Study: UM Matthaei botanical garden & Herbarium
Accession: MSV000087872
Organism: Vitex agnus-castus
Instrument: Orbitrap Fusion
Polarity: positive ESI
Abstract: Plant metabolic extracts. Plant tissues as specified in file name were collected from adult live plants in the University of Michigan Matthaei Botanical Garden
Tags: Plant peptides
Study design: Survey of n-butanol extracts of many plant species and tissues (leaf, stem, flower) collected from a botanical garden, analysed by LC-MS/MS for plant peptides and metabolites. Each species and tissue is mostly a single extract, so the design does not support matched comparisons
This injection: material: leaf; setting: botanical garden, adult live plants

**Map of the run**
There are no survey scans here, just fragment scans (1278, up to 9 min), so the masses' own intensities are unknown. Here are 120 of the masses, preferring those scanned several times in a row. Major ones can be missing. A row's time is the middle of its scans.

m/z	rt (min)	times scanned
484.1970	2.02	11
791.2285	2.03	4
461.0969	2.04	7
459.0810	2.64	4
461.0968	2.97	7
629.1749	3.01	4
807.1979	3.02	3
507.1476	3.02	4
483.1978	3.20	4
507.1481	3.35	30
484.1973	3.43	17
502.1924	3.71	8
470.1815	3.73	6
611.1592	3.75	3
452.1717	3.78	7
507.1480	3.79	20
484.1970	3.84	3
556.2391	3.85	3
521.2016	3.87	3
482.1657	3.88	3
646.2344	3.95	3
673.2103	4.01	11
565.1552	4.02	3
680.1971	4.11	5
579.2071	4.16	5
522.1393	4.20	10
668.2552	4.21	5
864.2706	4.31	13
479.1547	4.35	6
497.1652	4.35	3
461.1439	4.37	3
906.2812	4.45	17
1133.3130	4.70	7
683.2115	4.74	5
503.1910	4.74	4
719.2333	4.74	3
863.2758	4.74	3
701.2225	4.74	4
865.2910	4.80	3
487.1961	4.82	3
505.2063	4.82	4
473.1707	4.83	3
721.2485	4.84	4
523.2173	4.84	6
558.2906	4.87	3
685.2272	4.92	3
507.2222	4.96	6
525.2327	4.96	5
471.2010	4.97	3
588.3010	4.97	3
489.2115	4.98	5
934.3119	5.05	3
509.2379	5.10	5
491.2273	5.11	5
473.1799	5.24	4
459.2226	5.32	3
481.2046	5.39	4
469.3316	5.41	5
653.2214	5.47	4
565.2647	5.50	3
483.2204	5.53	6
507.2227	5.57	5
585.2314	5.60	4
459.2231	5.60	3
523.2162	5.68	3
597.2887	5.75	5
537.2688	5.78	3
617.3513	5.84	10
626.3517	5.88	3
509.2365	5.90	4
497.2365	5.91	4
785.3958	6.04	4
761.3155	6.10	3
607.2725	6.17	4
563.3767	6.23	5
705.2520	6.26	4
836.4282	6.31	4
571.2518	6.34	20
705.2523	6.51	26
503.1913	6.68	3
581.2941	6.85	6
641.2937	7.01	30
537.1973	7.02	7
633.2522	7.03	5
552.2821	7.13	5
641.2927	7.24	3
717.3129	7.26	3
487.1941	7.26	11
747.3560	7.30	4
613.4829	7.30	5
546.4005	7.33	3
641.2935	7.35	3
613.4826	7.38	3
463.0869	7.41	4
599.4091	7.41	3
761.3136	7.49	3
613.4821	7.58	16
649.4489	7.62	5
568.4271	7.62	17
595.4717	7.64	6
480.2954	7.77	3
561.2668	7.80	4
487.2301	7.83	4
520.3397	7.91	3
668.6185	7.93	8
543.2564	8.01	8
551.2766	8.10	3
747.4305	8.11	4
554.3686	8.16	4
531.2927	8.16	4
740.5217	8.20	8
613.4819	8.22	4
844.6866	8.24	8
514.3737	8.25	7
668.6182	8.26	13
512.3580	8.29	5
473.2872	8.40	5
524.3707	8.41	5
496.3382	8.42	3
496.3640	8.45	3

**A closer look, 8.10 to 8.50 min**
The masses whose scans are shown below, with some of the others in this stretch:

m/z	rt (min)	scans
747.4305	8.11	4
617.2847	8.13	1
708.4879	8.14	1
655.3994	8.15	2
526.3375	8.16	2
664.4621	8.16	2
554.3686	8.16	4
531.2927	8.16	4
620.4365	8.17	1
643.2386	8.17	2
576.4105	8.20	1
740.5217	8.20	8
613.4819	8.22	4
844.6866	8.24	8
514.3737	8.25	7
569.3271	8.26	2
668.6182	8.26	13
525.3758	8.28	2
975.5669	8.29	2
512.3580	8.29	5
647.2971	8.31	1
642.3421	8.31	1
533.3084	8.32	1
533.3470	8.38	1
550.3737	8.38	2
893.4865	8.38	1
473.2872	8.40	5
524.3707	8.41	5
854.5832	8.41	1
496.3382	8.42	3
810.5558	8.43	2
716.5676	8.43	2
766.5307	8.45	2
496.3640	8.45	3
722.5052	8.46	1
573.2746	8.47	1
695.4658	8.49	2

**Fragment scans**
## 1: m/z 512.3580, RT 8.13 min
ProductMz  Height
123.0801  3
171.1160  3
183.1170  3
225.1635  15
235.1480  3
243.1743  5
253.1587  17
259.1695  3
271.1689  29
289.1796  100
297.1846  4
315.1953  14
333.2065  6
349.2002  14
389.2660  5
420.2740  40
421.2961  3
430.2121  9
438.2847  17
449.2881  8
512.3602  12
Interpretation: Tentative composition C28H50NO7+. A better scan would help confirm this. Some main peaks are unassigned, so the spectrum may be mixed.

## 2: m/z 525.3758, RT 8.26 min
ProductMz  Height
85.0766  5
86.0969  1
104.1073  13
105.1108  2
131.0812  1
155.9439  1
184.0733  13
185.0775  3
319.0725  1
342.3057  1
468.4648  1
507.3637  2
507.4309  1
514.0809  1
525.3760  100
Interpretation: Ion formula C26H55NO7P+; adduct and structure open. Confidence 0.90. Class: Glycerophospholipids. The selected precursor is its M+1 isotope peak.

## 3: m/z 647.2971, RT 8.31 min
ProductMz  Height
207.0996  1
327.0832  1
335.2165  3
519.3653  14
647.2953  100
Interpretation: Ion formula C39H44NaO7+; adduct and structure open. Another ion of the same compound would help confirm this.

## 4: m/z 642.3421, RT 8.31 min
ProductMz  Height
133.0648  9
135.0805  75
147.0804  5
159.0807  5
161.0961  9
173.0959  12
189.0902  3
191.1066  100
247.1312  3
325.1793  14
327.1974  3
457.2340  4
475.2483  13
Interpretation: Tentatively CC(C)(c1ccc(OCC(O)COc2ccc(C(C)(C)c3ccc(OCC4CO4)cc3)cc2)cc1)c1ccc(OCC2CO2)cc1 (C39H44O7, [M+NH4]+). Confidence 0.69. Class: Benzene and substituted derivatives.
Structure candidates for C39H44O7 [M+NH4]+, most likely first: CC(C)(c1ccc(OCC(O)COc2ccc(C(C)(C)c3ccc(OCC4CO4)cc3)cc2)cc1)c1ccc(OCC2CO2)cc1 69%; other 31%

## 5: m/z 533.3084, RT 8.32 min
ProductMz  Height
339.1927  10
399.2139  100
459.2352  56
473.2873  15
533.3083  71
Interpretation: Mass differences fit C2H4O2 to 473.2873. Tentative composition C28H46NaO8+. Confidence 0.89.

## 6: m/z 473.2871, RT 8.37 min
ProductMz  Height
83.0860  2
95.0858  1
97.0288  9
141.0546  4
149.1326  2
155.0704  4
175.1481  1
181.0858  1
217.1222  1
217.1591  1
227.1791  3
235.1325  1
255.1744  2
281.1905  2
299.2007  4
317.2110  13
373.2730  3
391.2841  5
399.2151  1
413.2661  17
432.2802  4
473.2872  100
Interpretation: C26H42NaO6+; most likely C26H42O6 as [M+Na]+. No structure assigned. Confidence 0.99.

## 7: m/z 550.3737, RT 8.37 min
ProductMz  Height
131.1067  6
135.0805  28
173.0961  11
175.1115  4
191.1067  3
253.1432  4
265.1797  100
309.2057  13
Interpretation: Tentatively CCCCOCCOCC(O)COc1ccc(C(C)(C)c2ccc(OCC(O)COCCCC)cc2)cc1 (C31H48O7, [M+NH4]+). Confidence 0.65. Class: Benzene and substituted derivatives.
Structure candidates for C31H48O7 [M+NH4]+, most likely first: CCCCOCCOCC(O)COc1ccc(C(C)(C)c2ccc(OCC(O)COCCCC)cc2)cc1 65%; CC(C)COCCOCC(O)COc1ccc(C(C)(C)c2ccc(OCC(O)COCC(C)C)cc2)cc1 (in silico) 3%; other 32%

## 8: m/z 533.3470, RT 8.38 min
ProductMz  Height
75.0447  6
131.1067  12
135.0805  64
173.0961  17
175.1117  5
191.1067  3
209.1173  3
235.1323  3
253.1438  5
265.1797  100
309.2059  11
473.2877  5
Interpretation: Comes out with scan 7, and together they fit one molecule, C31H48O7, as [M+NH4]+ there and [M+H]+ here. [M+H]+ of C31H48O7, probably CCCCOCCOCC(O)COc1ccc(C(C)(C)c2ccc(OCC(O)COCCCC)cc2)cc1. Confidence 0.74. Class: Benzene and substituted derivatives.
Structure candidates for C31H48O7 [M+H]+, most likely first: CCCCOCCOCC(O)COc1ccc(C(C)(C)c2ccc(OCC(O)COCCCC)cc2)cc1 74%; other 26%

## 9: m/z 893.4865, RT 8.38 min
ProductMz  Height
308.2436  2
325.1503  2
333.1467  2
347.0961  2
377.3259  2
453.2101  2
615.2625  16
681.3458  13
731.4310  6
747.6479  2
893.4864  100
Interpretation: Tentative composition C45H74NaO16+. A better scan would help confirm this. Confidence 0.76.

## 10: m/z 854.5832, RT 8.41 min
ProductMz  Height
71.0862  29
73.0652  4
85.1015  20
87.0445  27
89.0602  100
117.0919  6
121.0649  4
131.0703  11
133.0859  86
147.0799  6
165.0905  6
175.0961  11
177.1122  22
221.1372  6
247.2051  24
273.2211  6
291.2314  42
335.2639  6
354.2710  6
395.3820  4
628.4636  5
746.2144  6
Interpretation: [M+NH4]+ of C43H80O15; a weak lead is CCCCCCCCCc1ccc(OCCOCCOCCOCCOCCOCCOCCOCCOCCOCCOCCOCCOCCOCCO)cc1 or something close to it. Confidence 0.52.
Structure candidates for C43H80O15 [M+NH4]+, most likely first: CCCCCCCCCc1ccc(OCCOCCOCCOCCOCCOCCOCCOCCOCCOCCOCCOCCOCCOCCO)cc1 33%; CCC(C)CCC(CC)c1ccc(OCCOCCOCCOCCOCCOCCOCCOCCOCCOCCOCCOCCOCCOCCO)cc1 6%; CCCCCCC(C)(C)c1ccc(OCCOCCOCCOCCOCCOCCOCCOCCOCCOCCOCCOCCOCCOCCO)cc1 4%; other 57%

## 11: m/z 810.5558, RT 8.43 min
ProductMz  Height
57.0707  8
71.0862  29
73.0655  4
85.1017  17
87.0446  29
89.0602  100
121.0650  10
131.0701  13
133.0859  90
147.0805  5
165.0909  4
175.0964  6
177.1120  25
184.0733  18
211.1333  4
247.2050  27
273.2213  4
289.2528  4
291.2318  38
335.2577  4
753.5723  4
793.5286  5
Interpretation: [M+NH4]+ of C41H76O14; a weak lead is CCCCCCCCCc1ccc(OCCOCCOCCOCCOCCOCCOCCOCCOCCOCCOCCOCCOCCO)cc1 or something close to it. Confidence 0.52.
Structure candidates for C41H76O14 [M+NH4]+, most likely first: CCCCCCCCCc1ccc(OCCOCCOCCOCCOCCOCCOCCOCCOCCOCCOCCOCCOCCO)cc1 23%; CCCCCCC(C)(C)c1ccc(OCCOCCOCCOCCOCCOCCOCCOCCOCCOCCOCCOCCOCCO)cc1 5%; CCC(C)CCC(CC)c1ccc(OCCOCCOCCOCCOCCOCCOCCOCCOCCOCCOCCOCCOCCO)cc1 5%; CCCCCC(C)(CC)c1ccc(OCCOCCOCCOCCOCCOCCOCCOCCOCCOCCOCCOCCOCCO)cc1 3%; other 64%

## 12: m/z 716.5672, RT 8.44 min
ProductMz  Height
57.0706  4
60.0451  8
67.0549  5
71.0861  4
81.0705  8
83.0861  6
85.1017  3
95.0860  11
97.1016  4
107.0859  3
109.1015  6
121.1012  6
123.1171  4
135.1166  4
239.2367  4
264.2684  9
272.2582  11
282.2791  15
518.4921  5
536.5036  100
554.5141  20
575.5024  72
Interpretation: Ion formula C40H78NO9+; adduct and structure open. Confidence 0.99. Class: Sphingolipids.

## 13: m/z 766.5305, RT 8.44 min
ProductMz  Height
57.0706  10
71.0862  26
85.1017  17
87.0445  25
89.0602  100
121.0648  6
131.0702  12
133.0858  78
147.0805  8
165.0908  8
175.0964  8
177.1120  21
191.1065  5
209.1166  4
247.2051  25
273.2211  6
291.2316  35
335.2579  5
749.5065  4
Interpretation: [M+NH4]+ of C39H72O13; a weak lead is CCCCCCCCCc1ccc(OCCOCCOCCOCCOCCOCCOCCOCCOCCOCCOCCOCCO)cc1 or something close to it. Confidence 0.52.
Structure candidates for C39H72O13 [M+NH4]+, most likely first: CCCCCCCCCc1ccc(OCCOCCOCCOCCOCCOCCOCCOCCOCCOCCOCCOCCO)cc1 33%; CCCCCCC(C)(C)c1ccc(OCCOCCOCCOCCOCCOCCOCCOCCOCCOCCOCCOCCO)cc1 4%; other 63%

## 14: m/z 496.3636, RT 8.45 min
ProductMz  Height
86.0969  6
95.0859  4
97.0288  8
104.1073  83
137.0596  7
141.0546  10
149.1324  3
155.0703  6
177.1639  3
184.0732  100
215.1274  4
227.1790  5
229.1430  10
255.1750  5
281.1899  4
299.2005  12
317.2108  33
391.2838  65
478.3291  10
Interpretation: Small ions: 104.1073 C5H14NO+, 97.0288 C5H5O2+, 86.0969 C5H12N+.

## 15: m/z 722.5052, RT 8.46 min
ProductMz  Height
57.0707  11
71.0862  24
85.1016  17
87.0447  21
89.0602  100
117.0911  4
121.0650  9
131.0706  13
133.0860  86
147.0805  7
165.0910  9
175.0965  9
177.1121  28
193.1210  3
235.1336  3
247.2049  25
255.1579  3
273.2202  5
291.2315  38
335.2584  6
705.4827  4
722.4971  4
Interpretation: [M+NH4]+ of C37H68O12; a weak lead is CCCCCCCCCc1ccc(OCCOCCOCCOCCOCCOCCOCCOCCOCCOCCOCCO)cc1 or something close to it. Confidence 0.52. Class: Phenol ethers.
Structure candidates for C37H68O12 [M+NH4]+, most likely first: CCCCCCCCCc1ccc(OCCOCCOCCOCCOCCOCCOCCOCCOCCOCCOCCO)cc1 37%; CCCCCCC(C)(C)c1ccc(OCCOCCOCCOCCOCCOCCOCCOCCOCCOCCOCCO)cc1 11%; CCC(C)CCC(CC)c1ccc(OCCOCCOCCOCCOCCOCCOCCOCCOCCOCCOCCO)cc1 6%; other 46%

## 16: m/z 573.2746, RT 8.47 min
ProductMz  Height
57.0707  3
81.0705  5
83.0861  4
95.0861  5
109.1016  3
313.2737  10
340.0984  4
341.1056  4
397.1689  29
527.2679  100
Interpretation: Mass differences fit CH2O2 to 527.2679. Small ions: 95.0861 C7H11+, 81.0705 C6H9+. Candidate ion formulas, none certain: C37H37N2O4+ 0.64. If right, neutral C37H36N2O4, [M+H]+.

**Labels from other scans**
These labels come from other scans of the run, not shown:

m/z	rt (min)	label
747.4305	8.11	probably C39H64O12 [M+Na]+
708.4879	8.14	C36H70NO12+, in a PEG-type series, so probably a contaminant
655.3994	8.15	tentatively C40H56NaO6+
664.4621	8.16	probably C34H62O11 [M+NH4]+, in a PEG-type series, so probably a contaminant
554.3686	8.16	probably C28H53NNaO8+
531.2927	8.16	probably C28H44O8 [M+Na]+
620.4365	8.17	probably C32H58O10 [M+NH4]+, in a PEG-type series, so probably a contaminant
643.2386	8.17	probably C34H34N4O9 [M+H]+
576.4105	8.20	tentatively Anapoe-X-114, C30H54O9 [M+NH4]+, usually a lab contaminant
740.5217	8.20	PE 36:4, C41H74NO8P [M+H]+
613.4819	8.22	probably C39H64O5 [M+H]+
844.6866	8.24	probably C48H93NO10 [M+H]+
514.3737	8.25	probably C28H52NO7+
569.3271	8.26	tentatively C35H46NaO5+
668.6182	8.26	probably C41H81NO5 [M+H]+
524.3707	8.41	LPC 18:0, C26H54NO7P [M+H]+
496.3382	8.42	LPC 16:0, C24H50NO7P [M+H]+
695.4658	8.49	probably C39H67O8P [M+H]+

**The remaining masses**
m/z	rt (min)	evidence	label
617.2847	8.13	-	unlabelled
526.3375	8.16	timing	probably [M+NH4]+ of the molecule that gives 531.2927 (C28H44O8)
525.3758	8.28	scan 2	perhaps an isotope peak of C26H55NO7P+
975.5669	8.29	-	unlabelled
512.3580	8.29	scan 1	tentatively C28H50NO7+ (the spectrum may be mixed)
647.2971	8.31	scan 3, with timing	probably [M+Na]+ of the molecule that gives 642.3421 (C39H44O7), usually a lab contaminant
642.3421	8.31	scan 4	tentatively CC(C)(c1ccc(OCC(O)COc2ccc(C(C)(C)c3ccc(OCC4CO4)cc3)cc2)cc1)c1ccc(OCC2CO2)cc1, C39H44O7 [M+NH4]+, usually a lab contaminant
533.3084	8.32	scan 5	tentatively C28H46NaO8+
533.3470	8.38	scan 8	likely CCCCOCCOCC(O)COc1ccc(C(C)(C)c2ccc(OCC(O)COCCCC)cc2)cc1, C31H48O7 [M+H]+, usually a lab contaminant
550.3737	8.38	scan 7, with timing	probably [M+NH4]+ of the molecule that gives 533.3470 (C31H48O7), usually a lab contaminant
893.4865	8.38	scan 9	tentatively C45H74NaO16+
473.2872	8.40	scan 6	probably C26H42O6 [M+Na]+
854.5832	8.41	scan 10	tentatively CCCCCCCCCc1ccc(OCCOCCOCCOCCOCCOCCOCCOCCOCCOCCOCCOCCOCCOCCO)cc1 or an isomer, C43H80O15 [M+NH4]+, usually a lab contaminant
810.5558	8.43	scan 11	tentatively CCCCCCCCCc1ccc(OCCOCCOCCOCCOCCOCCOCCOCCOCCOCCOCCOCCOCCO)cc1 or an isomer, C41H76O14 [M+NH4]+, usually a lab contaminant
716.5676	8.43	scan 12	C40H78NO9+
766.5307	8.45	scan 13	tentatively CCCCCCCCCc1ccc(OCCOCCOCCOCCOCCOCCOCCOCCOCCOCCOCCOCCO)cc1 or an isomer, C39H72O13 [M+NH4]+, usually a lab contaminant
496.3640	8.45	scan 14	unlabelled
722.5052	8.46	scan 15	tentatively CCCCCCCCCc1ccc(OCCOCCOCCOCCOCCOCCOCCOCCOCCOCCOCCO)cc1 or an isomer, C37H68O12 [M+NH4]+, usually a lab contaminant
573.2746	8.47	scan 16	unlabelled

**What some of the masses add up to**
- At 8.16 min, 2 masses probably come from one molecule, C28H44O8: 531.2927 [M+Na]+ and 526.3375 [M+NH4]+.
- At 8.31 min, 2 masses probably come from one molecule, tentatively CC(C)(c1ccc(OCC(O)COc2ccc(C(C)(C)c3ccc(OCC4CO4)cc3)cc2)cc1)c1ccc(OCC2CO2)cc1 (C39H44O7), usually a lab contaminant: 642.3421 [M+NH4]+ and 647.2971 [M+Na]+.
- At 8.38 min, 2 masses probably come from one molecule, likely CCCCOCCOCC(O)COc1ccc(C(C)(C)c2ccc(OCC(O)COCCCC)cc2)cc1 (C31H48O7), usually a lab contaminant: 533.3470 [M+H]+ and 550.3737 [M+NH4]+.